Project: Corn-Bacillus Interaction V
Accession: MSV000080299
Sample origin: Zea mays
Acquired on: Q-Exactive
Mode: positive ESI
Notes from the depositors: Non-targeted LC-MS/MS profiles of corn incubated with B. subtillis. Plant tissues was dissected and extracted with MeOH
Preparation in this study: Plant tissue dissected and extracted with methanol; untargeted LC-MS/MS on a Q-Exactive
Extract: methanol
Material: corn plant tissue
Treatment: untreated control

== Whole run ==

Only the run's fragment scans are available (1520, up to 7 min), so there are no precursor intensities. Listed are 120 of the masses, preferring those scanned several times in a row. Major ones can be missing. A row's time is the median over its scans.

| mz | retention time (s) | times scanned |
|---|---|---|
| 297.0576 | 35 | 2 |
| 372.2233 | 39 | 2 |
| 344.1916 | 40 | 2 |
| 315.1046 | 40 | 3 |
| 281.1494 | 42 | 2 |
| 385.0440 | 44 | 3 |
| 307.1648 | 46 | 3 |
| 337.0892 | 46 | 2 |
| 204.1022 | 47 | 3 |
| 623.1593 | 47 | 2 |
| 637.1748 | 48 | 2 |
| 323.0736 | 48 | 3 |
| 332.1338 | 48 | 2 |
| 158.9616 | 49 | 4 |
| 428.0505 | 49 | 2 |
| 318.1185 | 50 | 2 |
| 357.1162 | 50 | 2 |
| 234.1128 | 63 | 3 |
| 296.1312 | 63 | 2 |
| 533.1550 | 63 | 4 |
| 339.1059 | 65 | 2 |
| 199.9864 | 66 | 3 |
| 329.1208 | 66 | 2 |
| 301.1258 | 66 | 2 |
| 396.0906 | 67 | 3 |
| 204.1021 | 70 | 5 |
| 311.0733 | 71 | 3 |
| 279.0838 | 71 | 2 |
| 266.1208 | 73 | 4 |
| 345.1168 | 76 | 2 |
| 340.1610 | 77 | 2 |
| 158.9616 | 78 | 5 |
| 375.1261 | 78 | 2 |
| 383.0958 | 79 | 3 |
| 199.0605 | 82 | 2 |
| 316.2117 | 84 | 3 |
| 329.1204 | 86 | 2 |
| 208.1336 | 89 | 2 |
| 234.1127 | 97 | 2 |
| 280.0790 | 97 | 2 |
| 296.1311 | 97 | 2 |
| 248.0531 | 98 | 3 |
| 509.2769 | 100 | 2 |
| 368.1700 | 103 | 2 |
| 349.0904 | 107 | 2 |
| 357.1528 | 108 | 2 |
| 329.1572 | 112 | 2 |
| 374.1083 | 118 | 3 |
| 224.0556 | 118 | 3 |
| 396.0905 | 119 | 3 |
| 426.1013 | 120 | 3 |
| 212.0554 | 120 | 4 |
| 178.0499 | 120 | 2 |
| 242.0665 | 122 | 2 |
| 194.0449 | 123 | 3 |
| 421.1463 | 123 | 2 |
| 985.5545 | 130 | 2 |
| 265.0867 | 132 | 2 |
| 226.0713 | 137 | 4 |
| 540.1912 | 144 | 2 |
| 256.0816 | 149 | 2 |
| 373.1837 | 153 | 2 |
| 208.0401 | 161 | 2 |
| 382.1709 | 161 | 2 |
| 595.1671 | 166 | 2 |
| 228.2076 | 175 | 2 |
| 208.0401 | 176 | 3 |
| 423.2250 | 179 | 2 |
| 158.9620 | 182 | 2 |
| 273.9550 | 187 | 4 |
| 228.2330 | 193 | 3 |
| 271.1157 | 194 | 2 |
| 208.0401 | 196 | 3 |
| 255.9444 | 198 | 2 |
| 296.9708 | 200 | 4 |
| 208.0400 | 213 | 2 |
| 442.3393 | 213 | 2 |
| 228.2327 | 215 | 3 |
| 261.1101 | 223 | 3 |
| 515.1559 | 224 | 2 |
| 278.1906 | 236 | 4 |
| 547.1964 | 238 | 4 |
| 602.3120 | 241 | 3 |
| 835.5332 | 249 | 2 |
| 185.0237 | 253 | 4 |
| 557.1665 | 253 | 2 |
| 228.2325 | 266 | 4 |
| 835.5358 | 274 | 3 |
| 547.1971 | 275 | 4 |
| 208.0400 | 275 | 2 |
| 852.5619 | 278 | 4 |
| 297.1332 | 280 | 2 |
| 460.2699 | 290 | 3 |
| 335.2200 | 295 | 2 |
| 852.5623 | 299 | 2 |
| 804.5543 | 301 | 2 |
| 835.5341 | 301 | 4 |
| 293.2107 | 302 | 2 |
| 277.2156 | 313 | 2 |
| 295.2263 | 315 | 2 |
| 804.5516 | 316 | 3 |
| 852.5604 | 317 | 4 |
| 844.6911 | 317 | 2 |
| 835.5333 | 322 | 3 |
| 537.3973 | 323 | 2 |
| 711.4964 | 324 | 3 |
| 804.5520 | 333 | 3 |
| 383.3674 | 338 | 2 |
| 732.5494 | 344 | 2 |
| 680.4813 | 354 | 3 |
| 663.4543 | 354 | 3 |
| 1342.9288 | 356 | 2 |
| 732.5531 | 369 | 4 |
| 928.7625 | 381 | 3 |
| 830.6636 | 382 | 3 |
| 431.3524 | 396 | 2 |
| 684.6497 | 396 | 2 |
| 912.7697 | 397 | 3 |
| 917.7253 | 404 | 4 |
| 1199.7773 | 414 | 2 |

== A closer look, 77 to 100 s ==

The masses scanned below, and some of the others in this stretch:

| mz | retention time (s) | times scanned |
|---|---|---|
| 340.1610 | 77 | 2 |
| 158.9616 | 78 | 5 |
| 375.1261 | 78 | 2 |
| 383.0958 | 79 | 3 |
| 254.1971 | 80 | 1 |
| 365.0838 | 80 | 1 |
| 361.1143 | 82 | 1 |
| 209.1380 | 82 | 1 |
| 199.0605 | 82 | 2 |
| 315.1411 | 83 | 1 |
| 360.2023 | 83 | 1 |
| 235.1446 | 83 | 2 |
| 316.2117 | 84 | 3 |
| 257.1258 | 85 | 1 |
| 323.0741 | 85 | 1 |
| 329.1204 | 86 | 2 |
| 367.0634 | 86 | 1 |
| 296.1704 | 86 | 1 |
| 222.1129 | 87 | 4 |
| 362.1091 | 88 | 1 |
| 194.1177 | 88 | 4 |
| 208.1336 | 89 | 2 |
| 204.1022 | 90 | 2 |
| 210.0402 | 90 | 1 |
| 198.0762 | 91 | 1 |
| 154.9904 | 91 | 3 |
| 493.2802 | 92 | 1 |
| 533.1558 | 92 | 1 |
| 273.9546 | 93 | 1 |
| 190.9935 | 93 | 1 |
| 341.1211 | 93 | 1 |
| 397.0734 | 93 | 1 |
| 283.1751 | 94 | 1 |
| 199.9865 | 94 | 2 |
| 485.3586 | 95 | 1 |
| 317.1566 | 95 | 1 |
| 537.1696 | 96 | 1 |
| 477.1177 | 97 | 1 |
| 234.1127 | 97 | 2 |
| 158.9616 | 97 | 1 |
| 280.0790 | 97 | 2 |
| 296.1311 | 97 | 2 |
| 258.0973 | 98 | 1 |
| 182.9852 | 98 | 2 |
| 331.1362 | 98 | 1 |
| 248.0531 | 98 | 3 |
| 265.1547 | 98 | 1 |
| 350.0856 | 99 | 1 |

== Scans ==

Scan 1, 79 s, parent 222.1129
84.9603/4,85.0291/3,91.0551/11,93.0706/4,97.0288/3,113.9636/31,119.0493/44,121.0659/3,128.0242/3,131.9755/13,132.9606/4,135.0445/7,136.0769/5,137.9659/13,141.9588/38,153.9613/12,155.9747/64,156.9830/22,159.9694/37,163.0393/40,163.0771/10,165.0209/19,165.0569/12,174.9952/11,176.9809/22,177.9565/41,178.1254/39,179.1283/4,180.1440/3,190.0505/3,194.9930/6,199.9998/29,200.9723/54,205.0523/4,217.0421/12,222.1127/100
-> The ion is C12H16NO3+. Much of the strong signal is not assigned to this ion.

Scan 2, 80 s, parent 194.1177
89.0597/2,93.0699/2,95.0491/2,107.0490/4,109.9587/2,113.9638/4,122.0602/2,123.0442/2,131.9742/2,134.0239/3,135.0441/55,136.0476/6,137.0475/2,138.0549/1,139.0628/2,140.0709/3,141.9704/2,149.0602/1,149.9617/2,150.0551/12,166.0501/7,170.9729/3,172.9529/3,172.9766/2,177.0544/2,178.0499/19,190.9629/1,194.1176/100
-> Likely formula C11H15NO2 ([M+H]+, ion C11H16NO2+).

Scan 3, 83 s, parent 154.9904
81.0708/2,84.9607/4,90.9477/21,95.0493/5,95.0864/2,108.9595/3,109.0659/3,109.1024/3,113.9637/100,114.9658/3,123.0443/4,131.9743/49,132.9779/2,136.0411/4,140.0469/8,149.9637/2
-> Reads as inorganic or metal-containing ion.

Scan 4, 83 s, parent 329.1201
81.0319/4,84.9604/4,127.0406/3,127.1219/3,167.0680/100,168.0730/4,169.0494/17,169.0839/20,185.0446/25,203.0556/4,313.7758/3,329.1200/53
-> Likely formula C13H22O8 ([M+Na]+, ion C13H22NaO8+).

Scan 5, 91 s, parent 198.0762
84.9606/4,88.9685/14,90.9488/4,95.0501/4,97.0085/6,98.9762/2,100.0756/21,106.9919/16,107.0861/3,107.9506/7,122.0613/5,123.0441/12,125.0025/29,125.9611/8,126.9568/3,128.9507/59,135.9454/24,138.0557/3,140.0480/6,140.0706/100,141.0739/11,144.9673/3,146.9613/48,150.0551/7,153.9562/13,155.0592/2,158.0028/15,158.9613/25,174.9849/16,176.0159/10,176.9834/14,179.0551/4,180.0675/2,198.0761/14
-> Best ion formula, uncertain: C9H12NO4+. A better scan would help confirm this. Much of the strong signal is not assigned to this ion.

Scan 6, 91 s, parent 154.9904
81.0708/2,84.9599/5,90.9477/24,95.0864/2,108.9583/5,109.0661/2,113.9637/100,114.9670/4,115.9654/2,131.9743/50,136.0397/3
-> Reads as inorganic or metal-containing ion.

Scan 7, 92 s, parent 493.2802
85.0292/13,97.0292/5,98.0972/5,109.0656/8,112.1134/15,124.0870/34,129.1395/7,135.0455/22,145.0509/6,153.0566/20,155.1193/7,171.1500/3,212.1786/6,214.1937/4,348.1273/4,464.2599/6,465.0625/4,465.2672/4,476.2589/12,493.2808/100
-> [M+H]+ of C28H36N4O4; a weak lead is O=C1C2c3cc(ccc3OC2c2ccc(O)cc2)C2CC(O)=NCCCN1CCCCNCCCN2 or something close to it. A better scan would help confirm this.
Ranked candidates for C28H36N4O4 [M+H]+: O=C1C2c3cc(ccc3OC2c2ccc(O)cc2)C2CC(O)=NCCCN1CCCCNCCCN2 34%; O=C1CC2NCCCNCCCCN(CCCN1)C(=O)C1c3c(cccc32)OC1c1ccc(O)cc1 10%; O=C1CC2NCCCNCCCCN(CCCN1)C(=O)C=Cc1ccc(O)c(c1)Oc1ccc2cc1 5%; none of these 51%

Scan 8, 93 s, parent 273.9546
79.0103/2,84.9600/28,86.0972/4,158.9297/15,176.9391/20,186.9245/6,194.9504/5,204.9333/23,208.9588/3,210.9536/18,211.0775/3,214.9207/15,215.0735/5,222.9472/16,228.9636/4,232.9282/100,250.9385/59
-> Reads as inorganic or metal-containing ion.

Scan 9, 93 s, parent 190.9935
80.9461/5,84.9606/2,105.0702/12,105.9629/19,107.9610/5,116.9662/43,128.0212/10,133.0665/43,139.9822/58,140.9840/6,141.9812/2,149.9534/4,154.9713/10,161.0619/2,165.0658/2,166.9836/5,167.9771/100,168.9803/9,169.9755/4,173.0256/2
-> Reads as inorganic or metal-containing ion.

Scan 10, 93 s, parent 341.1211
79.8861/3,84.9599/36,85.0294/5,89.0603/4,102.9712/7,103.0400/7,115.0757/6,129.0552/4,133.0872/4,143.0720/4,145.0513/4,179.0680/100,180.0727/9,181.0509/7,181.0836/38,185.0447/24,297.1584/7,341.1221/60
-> Likely formula C14H22O8 ([M+Na]+, ion C14H22NaO8+). A better scan would help confirm this.

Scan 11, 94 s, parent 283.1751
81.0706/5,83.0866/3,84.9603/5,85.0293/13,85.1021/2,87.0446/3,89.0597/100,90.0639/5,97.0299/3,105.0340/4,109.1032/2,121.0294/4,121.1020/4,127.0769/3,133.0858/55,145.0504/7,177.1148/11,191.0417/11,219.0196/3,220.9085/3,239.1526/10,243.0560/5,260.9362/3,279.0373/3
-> [M+H]+ of C12H26O7, probably Hexaethylene glycol, OCCOCCOCCOCCOCCOCCO.
Ranked candidates for C12H26O7 [M+H]+: Hexaethylene glycol, OCCOCCOCCOCCOCCOCCO 79%; none of these 21%

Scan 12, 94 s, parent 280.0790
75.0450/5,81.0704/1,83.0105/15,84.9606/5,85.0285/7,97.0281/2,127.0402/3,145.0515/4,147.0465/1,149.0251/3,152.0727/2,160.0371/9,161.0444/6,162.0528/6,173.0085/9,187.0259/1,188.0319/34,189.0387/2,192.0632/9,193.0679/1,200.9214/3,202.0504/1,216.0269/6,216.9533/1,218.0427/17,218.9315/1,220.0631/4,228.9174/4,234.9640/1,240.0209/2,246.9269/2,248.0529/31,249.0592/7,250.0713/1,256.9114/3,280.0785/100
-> Best ion formula, uncertain: C11H15NNaO6+. A better scan would help confirm this.

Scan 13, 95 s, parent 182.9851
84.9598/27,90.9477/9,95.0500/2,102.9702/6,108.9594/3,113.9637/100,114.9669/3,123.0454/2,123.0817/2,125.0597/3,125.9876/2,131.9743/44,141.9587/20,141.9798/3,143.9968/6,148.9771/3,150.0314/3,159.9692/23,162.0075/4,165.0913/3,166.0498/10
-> Reads as inorganic or metal-containing ion.

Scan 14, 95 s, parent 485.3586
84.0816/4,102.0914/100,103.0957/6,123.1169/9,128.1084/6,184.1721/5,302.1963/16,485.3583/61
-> [M+H]+ of C26H48N2O6, probably CC1(C)CC(OC(=O)CCC(=O)OC2CC(C)(C)N(CCO)C(C)(C)C2)CC(C)(C)N1CCO.
Ranked candidates for C26H48N2O6 [M+H]+: CC1(C)CC(OC(=O)CCC(=O)OC2CC(C)(C)N(CCO)C(C)(C)C2)CC(C)(C)N1CCO 72%; CCON1C(C)(C)CC(OC(=O)CCC(=O)OC2CC(C)(C)N(OCC)C(C)(C)C2)CC1(C)C 4%; none of these 24%

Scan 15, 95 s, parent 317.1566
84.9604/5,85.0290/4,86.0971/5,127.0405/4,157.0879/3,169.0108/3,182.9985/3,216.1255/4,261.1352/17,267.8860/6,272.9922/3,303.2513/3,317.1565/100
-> Small ions: 86.0971 C5H12N+, 85.0290 C4H5O2+.

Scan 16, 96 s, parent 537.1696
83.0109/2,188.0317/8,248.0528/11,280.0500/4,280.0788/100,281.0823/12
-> Best ion formula, uncertain: C22H30N2NaO12+.

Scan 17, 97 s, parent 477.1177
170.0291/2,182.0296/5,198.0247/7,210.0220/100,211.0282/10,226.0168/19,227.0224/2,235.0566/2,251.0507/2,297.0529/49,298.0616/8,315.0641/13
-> Likely formula C18H24N2O11S ([M+H]+, ion C18H25N2O11S+).

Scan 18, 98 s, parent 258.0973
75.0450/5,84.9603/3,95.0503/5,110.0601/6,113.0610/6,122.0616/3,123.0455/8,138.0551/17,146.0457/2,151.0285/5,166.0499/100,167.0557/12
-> Best ion formula, uncertain: C11H16NO6+. Another ion of the same compound would help confirm this.

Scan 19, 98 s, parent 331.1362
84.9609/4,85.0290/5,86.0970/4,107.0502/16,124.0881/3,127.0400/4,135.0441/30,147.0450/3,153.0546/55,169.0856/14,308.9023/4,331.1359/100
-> Small ions: 153.0546 C8H9O3+, 86.0970 C5H12N+, 85.0290 C4H5O2+.

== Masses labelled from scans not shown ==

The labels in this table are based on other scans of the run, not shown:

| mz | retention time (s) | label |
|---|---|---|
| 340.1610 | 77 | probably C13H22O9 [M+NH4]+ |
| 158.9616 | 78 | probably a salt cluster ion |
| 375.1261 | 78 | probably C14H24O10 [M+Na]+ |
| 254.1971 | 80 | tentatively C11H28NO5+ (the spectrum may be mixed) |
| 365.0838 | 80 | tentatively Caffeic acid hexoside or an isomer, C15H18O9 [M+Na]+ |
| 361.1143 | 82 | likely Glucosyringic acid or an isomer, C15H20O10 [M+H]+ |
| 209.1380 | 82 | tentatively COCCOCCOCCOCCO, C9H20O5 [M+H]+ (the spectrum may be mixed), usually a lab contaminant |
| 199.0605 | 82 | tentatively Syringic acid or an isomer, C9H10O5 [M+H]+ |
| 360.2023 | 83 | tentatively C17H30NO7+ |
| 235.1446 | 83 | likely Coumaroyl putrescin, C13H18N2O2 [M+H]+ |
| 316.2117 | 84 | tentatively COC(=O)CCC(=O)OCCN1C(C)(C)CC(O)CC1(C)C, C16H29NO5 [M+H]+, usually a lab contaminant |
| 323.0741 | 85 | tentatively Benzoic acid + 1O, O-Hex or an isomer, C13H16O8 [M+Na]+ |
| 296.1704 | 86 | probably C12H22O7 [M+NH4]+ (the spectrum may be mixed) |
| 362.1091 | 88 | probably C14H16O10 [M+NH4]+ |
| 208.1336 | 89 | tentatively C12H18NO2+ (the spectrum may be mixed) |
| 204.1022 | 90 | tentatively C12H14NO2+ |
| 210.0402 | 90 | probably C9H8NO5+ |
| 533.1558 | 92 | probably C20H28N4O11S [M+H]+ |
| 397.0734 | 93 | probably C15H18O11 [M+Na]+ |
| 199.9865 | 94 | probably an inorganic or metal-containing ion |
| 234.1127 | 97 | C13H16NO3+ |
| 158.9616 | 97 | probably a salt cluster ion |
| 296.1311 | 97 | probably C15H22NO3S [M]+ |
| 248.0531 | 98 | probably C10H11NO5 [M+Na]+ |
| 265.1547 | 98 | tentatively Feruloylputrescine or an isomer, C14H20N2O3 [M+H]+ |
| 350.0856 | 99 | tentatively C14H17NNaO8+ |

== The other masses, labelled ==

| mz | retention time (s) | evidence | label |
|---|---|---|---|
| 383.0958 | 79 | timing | probably [M+Na]+ of the molecule that gives 361.1143 (likely Glucosyringic acid or an isomer) |
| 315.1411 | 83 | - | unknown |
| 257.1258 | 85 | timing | probably [M+Na]+ of the molecule that gives 235.1446 (likely Coumaroyl putrescin) |
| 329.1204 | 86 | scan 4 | probably C13H22O8 [M+Na]+ |
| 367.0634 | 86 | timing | probably [M+Na]+ of the molecule that gives 362.1091 (C14H16O10) |
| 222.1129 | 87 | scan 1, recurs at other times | probably C12H16NO3+ (the spectrum may be mixed) (perhaps background, or a peak's tail) |
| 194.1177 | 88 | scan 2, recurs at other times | probably C11H15NO2 [M+H]+ (perhaps background, or a peak's tail) |
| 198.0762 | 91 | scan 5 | tentatively C9H12NO4+ (the spectrum may be mixed) |
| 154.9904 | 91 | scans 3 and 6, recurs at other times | probably an inorganic or metal-containing ion (perhaps background, or a peak's tail) |
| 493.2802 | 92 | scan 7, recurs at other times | tentatively O=C1C2c3cc(ccc3OC2c2ccc(O)cc2)C2CC(O)=NCCCN1CCCCNCCCN2 or an isomer, C28H36N4O4 [M+H]+ (perhaps background, or a peak's tail) |
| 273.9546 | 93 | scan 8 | probably an inorganic or metal-containing ion |
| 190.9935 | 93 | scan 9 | probably an inorganic or metal-containing ion |
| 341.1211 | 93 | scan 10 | probably C14H22O8 [M+Na]+ |
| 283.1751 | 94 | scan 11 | likely Hexaethylene glycol, C12H26O7 [M+H]+, usually a lab contaminant |
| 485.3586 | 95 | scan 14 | likely CC1(C)CC(OC(=O)CCC(=O)OC2CC(C)(C)N(CCO)C(C)(C)C2)CC(C)(C)N1CCO, C26H48N2O6 [M+H]+, usually a lab contaminant |
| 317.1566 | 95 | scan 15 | unknown |
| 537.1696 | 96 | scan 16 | tentatively C22H30N2NaO12+ |
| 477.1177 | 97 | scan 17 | probably C18H24N2O11S [M+H]+ |
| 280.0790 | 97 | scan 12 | tentatively C11H15NNaO6+ |
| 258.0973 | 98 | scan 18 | tentatively C11H16NO6+ |
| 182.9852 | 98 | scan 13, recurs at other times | probably an inorganic or metal-containing ion (perhaps background, or a peak's tail) |
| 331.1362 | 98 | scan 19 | unknown |

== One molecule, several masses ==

- At 82 s, 2 masses probably come from one molecule, likely Glucosyringic acid or an isomer (C15H20O10): 361.1143 [M+H]+ and 383.0958 [M+Na]+.
- At 83 s, 2 masses probably come from one molecule, likely Coumaroyl putrescin (C13H18N2O2): 235.1446 [M+H]+ and 257.1258 [M+Na]+.
- At 88 s, 2 masses probably come from one molecule, C14H16O10: 362.1091 [M+NH4]+ and 367.0634 [M+Na]+.